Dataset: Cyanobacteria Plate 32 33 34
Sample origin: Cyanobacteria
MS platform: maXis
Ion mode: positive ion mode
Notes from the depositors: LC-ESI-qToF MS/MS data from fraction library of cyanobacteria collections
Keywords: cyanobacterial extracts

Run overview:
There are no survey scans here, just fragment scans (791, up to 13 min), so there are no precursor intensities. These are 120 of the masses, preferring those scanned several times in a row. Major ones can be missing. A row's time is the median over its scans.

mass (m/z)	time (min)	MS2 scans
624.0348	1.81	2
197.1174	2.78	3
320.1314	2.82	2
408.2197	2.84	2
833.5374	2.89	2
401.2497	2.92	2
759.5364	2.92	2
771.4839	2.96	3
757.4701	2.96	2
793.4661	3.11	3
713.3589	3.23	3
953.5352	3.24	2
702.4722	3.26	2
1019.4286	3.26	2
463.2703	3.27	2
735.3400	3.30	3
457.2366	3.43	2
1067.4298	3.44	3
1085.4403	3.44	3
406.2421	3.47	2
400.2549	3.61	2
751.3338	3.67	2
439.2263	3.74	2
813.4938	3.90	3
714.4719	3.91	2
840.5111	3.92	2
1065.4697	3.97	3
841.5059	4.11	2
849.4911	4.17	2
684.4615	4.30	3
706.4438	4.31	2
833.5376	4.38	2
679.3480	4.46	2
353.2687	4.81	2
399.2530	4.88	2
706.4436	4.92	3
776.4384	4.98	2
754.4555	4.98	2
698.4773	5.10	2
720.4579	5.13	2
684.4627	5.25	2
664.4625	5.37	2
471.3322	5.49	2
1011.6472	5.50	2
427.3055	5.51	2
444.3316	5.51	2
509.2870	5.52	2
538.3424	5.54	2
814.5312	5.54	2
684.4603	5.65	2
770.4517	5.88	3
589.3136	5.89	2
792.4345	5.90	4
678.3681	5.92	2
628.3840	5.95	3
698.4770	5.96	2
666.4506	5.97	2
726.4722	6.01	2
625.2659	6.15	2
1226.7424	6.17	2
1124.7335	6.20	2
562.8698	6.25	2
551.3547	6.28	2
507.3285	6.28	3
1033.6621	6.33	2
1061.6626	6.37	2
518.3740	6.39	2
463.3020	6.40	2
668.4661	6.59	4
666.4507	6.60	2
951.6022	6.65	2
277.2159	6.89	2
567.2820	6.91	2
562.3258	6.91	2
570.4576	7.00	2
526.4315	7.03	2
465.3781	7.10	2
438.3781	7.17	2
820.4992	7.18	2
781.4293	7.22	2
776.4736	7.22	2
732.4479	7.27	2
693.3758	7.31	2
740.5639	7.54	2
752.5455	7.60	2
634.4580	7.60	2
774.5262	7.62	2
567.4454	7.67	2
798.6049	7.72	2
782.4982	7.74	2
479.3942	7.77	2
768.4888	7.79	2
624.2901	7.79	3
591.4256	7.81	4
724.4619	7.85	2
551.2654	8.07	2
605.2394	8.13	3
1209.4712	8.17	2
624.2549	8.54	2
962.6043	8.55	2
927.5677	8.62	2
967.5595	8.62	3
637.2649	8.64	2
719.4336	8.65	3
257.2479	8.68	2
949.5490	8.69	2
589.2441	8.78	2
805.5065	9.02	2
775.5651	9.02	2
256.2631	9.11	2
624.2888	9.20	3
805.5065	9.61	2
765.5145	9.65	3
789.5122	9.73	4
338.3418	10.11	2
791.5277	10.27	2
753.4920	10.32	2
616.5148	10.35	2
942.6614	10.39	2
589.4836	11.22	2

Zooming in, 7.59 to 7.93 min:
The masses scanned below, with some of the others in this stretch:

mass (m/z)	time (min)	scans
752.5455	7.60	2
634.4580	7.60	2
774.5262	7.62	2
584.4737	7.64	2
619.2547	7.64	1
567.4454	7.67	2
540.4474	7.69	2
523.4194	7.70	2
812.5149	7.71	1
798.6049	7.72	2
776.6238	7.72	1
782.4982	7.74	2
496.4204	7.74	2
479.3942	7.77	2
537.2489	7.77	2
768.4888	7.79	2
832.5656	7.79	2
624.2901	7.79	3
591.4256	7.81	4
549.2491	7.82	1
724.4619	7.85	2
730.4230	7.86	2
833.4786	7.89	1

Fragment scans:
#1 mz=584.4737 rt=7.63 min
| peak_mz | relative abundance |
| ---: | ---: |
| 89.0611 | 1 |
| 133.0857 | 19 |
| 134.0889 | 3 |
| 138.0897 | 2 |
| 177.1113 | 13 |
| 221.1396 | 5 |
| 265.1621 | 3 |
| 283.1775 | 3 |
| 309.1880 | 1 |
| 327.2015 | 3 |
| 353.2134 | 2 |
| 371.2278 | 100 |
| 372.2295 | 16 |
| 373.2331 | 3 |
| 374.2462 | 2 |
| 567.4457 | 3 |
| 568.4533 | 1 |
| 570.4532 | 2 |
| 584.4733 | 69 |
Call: C30H66NO9+; most likely C30H62O9 as [M+NH4]+. No structure assigned.
Ranked candidates for C30H62O9 [M+NH4]+: CCCCCCCCCCCCCCOCCOCCOCCOCCOCCOCCOCCOCCO, p=0.43 | CCCCCCCCCCCCC(C)OCCOCCOCCOCCOCCOCCOCCOCCO (in silico), p=0.05 | something else, p=0.52
Peaks: m/z 584.4733 C30H66NO9+ (precursor) | m/z 371.2278 C16H35O9+ | m/z 221.1396 C10H21O5+ | m/z 177.1113 C8H17O4+ | m/z 133.0857 C6H13O3+

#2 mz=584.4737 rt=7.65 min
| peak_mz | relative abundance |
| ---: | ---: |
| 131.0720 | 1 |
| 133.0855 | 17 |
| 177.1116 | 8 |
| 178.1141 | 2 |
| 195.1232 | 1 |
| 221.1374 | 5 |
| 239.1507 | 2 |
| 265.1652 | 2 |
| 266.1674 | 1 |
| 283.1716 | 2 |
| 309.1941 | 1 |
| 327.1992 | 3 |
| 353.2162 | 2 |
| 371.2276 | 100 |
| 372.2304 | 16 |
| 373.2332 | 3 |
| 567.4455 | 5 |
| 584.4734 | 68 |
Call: C30H66NO9+; most likely C30H62O9 as [M+NH4]+. No structure assigned. This scan alone may not settle the call.
Ranked candidates for C30H62O9 [M+NH4]+: CCCCCCCCCCCCCCOCCOCCOCCOCCOCCOCCOCCOCCO, p=0.31 | CCCCCCCCCCCCC(C)OCCOCCOCCOCCOCCOCCOCCOCCO (in silico), p=0.03 | something else, p=0.66
Peaks: m/z 584.4734 C30H66NO9+ (precursor) | m/z 567.4455 C30H63O9+ (NH3 lost) | m/z 371.2276 C16H35O9+ | m/z 221.1374 C10H21O5+ | m/z 177.1116 C8H17O4+ | m/z 133.0855 C6H13O3+

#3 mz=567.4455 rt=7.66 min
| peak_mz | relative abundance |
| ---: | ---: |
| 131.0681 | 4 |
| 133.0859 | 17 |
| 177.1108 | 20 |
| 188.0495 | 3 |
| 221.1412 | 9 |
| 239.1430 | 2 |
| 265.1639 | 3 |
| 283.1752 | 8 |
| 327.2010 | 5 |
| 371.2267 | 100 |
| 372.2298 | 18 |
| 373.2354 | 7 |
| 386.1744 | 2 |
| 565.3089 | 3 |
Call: Appears at about the same time as scan 1, and together they fit one molecule, C30H62O9, as [M+NH4]+ there and [M+H]+ here. That would make the ion C30H63O9+.
Ranked candidates for C30H62O9 [M+H]+: CCCCCCCCCCCCCCOCCOCCOCCOCCOCCOCCOCCOCCO, p=0.40 | something else, p=0.60
Peaks: m/z 371.2267 C16H35O9+ | m/z 327.2010 C14H31O8+ | m/z 283.1752 C12H27O7+ | m/z 133.0859 C6H13O3+

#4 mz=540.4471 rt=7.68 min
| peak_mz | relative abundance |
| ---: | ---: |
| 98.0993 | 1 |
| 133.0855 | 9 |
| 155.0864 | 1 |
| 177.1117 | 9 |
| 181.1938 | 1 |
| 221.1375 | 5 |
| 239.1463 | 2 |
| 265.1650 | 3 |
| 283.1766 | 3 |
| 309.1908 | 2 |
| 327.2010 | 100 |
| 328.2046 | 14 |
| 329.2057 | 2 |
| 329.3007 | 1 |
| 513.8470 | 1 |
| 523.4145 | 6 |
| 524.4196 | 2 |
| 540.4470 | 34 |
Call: C28H62NO8+; most likely C28H58O8 as [M+NH4]+. No structure assigned.
Ranked candidates for C28H58O8 [M+NH4]+: CCCCCCCCCCCCCCOCCOCCOCCOCCOCCOCCOCCO, p=0.10 | CCCCCCCCCCCCC(C)OCCOCCOCCOCCOCCOCCOCCO (in silico), p=0.04 | something else, p=0.86
Peaks: m/z 540.4470 C28H62NO8+ (precursor) | m/z 327.2010 C14H31O8+

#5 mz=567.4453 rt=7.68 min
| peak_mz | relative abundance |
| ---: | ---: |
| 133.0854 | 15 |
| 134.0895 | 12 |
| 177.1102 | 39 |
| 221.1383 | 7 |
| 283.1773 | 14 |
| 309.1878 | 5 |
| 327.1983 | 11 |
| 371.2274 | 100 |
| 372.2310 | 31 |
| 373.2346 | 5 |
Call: Appears at about the same time as scan 1, and together they fit one molecule, C30H62O9, as [M+NH4]+ there and [M+H]+ here. So this ion is probably C30H63O9+.
Peaks: m/z 371.2274 C16H35O9+ | m/z 221.1383 C10H21O5+ | m/z 133.0854 C6H13O3+

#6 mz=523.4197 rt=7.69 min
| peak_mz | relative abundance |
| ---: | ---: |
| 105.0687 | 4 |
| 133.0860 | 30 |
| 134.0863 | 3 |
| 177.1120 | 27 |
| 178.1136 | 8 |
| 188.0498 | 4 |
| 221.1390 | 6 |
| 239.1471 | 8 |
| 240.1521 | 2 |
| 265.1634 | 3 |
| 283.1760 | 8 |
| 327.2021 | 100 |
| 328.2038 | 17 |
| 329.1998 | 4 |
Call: Elutes with scan 4, and together they fit one molecule, C28H58O8, as [M+NH4]+ there and [M+H]+ here. That would make the ion C28H59O8+.
Peaks: m/z 327.2021 C14H31O8+ | m/z 283.1760 C12H27O7+

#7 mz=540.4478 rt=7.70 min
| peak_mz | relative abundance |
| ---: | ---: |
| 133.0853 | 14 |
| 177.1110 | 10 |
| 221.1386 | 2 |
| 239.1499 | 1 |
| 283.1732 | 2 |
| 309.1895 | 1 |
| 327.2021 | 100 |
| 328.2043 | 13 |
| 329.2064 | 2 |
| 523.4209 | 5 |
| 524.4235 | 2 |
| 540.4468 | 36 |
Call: C28H62NO8+; most likely C28H58O8 as [M+NH4]+. No structure assigned. This scan alone may not settle the call.
Ranked candidates for C28H58O8 [M+NH4]+: CCCCCCCCCCCCCCOCCOCCOCCOCCOCCOCCOCCO, p=0.07 | CCCCCCCCCCCCC(C)OCCOCCOCCOCCOCCOCCOCCO (in silico), p=0.03 | something else, p=0.90
Peaks: m/z 540.4468 C28H62NO8+ (precursor) | m/z 523.4209 C28H59O8+ (NH3 lost) | m/z 327.2021 C14H31O8+

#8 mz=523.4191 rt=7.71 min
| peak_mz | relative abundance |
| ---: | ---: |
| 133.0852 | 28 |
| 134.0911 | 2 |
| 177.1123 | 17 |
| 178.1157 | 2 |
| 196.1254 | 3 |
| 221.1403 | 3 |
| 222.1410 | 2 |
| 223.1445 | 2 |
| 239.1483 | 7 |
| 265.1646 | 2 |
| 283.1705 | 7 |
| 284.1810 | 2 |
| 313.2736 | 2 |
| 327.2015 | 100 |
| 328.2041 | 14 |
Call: Elutes with scan 4, and together they fit one molecule, C28H58O8, as [M+NH4]+ there and [M+H]+ here. That would make the ion C28H59O8+.
Ranked candidates for C28H58O8 [M+H]+: CCCCCCCCCCCCCCOCCOCCOCCOCCOCCOCCOCCO, p=0.38 | something else, p=0.62
Peaks: m/z 327.2015 C14H31O8+ | m/z 239.1483 C10H23O6+

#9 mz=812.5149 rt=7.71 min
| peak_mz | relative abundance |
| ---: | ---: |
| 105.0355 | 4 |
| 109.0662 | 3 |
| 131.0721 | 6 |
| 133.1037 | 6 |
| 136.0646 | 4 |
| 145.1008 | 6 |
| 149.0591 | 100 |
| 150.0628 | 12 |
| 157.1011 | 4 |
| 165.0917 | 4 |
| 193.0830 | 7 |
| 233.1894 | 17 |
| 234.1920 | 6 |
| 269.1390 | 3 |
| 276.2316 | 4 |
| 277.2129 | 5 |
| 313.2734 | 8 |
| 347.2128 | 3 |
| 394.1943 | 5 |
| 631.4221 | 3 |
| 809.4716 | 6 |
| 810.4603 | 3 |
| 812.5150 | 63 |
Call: Tentatively CCCCCCCCc1ccc(OCCOCCOCCOCCOCCOCCOCCOCCOCCOCCOCCOC(=O)c2ccccc2)cc1 (C43H70O13, [M+NH4]+).
Ranked candidates for C43H70O13 [M+NH4]+: CCCCCCCCc1ccc(OCCOCCOCCOCCOCCOCCOCCOCCOCCOCCOCCOC(=O)c2ccccc2)cc1, p=0.58 | CC(C)(C)CC(C)(C)c1ccc(OCCOCCOCCOCCOCCOCCOCCOCCOCCOCCOCCOC(=O)c2ccccc2)cc1 (in silico), p=0.03 | something else, p=0.39
Peaks: m/z 812.5150 C43H74NO13+ (precursor) | m/z 313.2734 C19H37O3+ | m/z 276.2316 C18H30NO+ | m/z 233.1894 C16H25O+ | m/z 165.0917 C10H13O2+ | m/z 149.0591 C9H9O2+ | m/z 145.1008 C11H13+

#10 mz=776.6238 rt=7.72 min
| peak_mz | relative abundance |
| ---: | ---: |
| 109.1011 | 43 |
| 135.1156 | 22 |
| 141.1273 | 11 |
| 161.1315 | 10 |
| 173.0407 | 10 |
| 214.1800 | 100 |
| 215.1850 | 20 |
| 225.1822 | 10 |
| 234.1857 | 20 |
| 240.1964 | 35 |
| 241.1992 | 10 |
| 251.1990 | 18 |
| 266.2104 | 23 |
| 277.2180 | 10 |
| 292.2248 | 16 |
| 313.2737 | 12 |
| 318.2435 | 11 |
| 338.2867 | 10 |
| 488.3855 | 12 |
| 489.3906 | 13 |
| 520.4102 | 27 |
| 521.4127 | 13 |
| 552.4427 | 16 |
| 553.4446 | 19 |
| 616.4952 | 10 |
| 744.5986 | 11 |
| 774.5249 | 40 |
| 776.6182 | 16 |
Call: Precursor loses CH4O to 744.5986. Low-mass fragments fit 109.1011 C8H13+.

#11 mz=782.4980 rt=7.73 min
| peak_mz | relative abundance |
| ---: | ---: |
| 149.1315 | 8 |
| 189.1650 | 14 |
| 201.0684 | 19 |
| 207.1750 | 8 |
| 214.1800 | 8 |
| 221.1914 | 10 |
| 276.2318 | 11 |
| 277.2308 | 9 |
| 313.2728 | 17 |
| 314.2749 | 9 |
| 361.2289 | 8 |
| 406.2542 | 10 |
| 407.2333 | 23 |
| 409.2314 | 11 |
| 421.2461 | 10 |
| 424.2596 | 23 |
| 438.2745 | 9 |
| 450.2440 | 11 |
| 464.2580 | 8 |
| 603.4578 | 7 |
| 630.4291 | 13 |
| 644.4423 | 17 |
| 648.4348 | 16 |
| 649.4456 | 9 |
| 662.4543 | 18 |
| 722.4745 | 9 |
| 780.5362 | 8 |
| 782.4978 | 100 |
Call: Precursor loses C2H4O2 to 722.4745.

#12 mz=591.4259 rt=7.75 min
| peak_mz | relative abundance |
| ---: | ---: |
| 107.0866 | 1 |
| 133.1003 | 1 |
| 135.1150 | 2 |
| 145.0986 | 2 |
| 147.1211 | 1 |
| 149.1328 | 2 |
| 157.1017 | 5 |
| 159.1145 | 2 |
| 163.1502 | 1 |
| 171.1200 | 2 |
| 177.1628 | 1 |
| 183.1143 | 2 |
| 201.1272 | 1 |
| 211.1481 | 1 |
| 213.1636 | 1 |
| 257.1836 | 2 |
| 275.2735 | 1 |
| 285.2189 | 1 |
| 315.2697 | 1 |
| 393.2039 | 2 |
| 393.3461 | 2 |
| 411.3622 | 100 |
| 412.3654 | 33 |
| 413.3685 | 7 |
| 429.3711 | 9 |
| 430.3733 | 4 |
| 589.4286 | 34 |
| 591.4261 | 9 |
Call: C35H59O7+; most likely C35H58O7 as [M+H]+. No structure assigned.
Ranked candidates for C35H58O7 [M+H]+: CCC(CCC(C)C1CCC2C3C(=O)C=C4CC(OC5OC(CO)C(O)C(O)C5O)CCC4(C)C3CCC12C)C(C)C, p=0.47 | something else, p=0.53
Peaks: m/z 591.4261 C35H59O7+ (precursor) | m/z 429.3711 C29H49O2+ | m/z 411.3622 C29H47O+ | m/z 157.1017 C12H13+

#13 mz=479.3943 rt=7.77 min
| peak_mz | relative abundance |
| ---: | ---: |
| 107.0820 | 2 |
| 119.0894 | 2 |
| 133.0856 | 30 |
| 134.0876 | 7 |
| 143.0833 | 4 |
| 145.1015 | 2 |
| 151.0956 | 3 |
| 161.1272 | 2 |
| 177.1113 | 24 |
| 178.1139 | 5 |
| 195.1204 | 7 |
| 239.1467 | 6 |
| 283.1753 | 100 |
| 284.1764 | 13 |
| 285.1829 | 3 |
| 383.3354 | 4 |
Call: The ion is C26H55O7+. Another ion of the same compound would help confirm this.
Peaks: m/z 283.1753 C12H27O7+

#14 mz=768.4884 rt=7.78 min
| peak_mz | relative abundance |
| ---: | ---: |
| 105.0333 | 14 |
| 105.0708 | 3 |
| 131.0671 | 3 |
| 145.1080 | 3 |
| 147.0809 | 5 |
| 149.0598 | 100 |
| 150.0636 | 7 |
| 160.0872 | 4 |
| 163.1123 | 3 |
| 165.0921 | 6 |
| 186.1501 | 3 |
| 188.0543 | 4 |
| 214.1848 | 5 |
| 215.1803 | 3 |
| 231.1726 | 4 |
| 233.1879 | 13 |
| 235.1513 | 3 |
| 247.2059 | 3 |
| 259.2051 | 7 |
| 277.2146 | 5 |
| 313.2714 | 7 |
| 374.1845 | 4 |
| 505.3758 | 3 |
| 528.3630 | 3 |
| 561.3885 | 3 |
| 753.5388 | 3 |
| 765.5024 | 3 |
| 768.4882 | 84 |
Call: C41H70NO12+; most likely C41H66O12 as [M+NH4]+. No structure assigned. Likely class: Benzene and substituted derivatives.
Ranked candidates for C41H66O12 [M+NH4]+: CCCCCCCCc1ccc(OCCOCCOCCOCCOCCOCCOCCOCCOCCOCCOC(=O)c2ccccc2)cc1, p=0.46 | CC(C)(C)CC(C)(C)c1ccc(OCCOCCOCCOCCOCCOCCOCCOCCOCCOCCOC(=O)c2ccccc2)cc1 (in silico), p=0.07 | something else, p=0.47
Peaks: m/z 768.4882 C41H70NO12+ (precursor) | m/z 313.2714 C19H37O3+ | m/z 277.2146 C18H29O2+ | m/z 259.2051 C18H27O+ | m/z 188.0543 C7H10NO5+ | m/z 149.0598 C9H9O2+ | m/z 147.0809 C10H11O+ | m/z 105.0333 C7H5O+

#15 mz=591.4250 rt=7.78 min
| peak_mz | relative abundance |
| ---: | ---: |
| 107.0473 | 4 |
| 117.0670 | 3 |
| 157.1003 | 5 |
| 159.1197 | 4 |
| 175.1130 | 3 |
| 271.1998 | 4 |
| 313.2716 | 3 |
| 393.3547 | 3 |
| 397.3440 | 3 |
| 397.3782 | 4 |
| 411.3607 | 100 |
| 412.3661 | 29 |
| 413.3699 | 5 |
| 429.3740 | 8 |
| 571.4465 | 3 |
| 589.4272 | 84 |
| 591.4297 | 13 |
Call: Ion formula probably C35H59O7+.

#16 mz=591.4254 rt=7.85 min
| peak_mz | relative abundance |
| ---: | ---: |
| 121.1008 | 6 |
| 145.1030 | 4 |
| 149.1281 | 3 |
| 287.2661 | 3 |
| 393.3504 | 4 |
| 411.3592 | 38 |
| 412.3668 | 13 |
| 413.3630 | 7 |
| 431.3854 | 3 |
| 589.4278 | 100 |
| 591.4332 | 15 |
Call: Ion formula probably C35H59O7+.

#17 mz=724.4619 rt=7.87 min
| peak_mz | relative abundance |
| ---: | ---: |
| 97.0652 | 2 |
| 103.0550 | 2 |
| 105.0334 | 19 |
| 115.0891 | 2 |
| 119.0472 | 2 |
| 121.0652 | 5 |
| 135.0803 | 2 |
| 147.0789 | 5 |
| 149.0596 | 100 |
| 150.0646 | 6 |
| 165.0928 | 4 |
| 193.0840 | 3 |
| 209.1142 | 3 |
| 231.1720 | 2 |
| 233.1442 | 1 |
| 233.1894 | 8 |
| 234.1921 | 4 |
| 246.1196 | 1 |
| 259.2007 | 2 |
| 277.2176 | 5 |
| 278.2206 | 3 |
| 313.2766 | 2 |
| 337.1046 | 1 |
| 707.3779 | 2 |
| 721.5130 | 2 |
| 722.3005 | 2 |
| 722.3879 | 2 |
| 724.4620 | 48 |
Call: C39H66NO11+; most likely C39H62O11 as [M+NH4]+. No structure assigned. Likely class: Benzene and substituted derivatives.
Ranked candidates for C39H62O11 [M+NH4]+: CCCCCCCCc1ccc(OCCOCCOCCOCCOCCOCCOCCOCCOCCOC(=O)c2ccccc2)cc1, p=0.43 | CC(C)(C)CC(C)(C)c1ccc(OCCOCCOCCOCCOCCOCCOCCOCCOCCOC(=O)c2ccccc2)cc1 (in silico), p=0.08 | something else, p=0.49
Peaks: m/z 724.4620 C39H66NO11+ (precursor) | m/z 277.2176 C18H29O2+ | m/z 233.1894 C16H25O+ | m/z 149.0596 C9H9O2+ | m/z 121.0652 C8H9O+ | m/z 105.0334 C7H5O+

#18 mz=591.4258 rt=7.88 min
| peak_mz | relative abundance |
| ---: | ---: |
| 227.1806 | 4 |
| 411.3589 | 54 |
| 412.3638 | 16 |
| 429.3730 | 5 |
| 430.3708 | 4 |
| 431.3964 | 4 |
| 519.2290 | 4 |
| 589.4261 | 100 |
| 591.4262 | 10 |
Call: Ion formula probably C35H59O7+. This scan alone may not settle the call. Much of the strong signal is not assigned to this ion.

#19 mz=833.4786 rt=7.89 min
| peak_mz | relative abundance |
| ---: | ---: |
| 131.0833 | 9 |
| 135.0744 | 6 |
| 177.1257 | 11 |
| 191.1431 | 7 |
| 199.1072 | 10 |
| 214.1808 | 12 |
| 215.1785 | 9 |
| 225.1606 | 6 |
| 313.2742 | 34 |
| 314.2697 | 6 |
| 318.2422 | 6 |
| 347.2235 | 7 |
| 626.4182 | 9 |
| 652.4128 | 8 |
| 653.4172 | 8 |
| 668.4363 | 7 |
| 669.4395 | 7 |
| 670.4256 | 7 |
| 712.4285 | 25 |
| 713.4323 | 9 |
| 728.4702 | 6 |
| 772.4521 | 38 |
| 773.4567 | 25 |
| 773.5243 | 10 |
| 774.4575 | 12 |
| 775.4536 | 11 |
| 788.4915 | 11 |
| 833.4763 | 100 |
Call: Precursor loses C2H4O2 to 773.4567, C6H12O6 to 653.4172.

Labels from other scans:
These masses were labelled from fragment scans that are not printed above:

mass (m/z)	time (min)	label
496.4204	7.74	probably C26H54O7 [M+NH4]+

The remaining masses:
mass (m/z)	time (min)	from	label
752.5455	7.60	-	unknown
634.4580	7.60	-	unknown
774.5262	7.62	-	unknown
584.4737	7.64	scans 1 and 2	probably C30H62O9 [M+NH4]+
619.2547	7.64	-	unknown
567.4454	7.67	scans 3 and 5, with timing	probably [M+H]+ of the molecule that gives 584.4737 (C30H62O9)
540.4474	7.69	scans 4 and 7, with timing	probably [M+NH4]+ of the molecule that gives 523.4194 (C28H58O8)
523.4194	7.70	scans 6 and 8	probably C28H58O8 [M+H]+
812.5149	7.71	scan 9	tentatively CCCCCCCCc1ccc(OCCOCCOCCOCCOCCOCCOCCOCCOCCOCCOCCOC(=O)c2ccccc2)cc1, C43H70O13 [M+NH4]+, usually a lab contaminant
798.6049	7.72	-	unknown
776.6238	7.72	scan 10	unknown
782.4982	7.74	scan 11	unknown
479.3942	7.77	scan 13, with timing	probably [M+H]+ of the molecule that gives 496.4204 (C26H54O7)
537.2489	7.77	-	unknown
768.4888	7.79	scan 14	probably C41H66O12 [M+NH4]+
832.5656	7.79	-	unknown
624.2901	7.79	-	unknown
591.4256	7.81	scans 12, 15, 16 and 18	probably C35H58O7 [M+H]+
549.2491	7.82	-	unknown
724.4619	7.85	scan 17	probably C39H62O11 [M+NH4]+
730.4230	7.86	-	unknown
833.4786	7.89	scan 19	unknown

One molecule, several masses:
- At 7.64 min, 2 masses probably come from one molecule, C30H62O9: 584.4737 [M+NH4]+ and 567.4454 [M+H]+.
- At 7.70 min, 2 masses probably come from one molecule, C28H58O8: 523.4194 [M+H]+ and 540.4474 [M+NH4]+.
- At 7.74 min, 2 masses probably come from one molecule, C26H54O7: 496.4204 [M+NH4]+ and 479.3942 [M+H]+.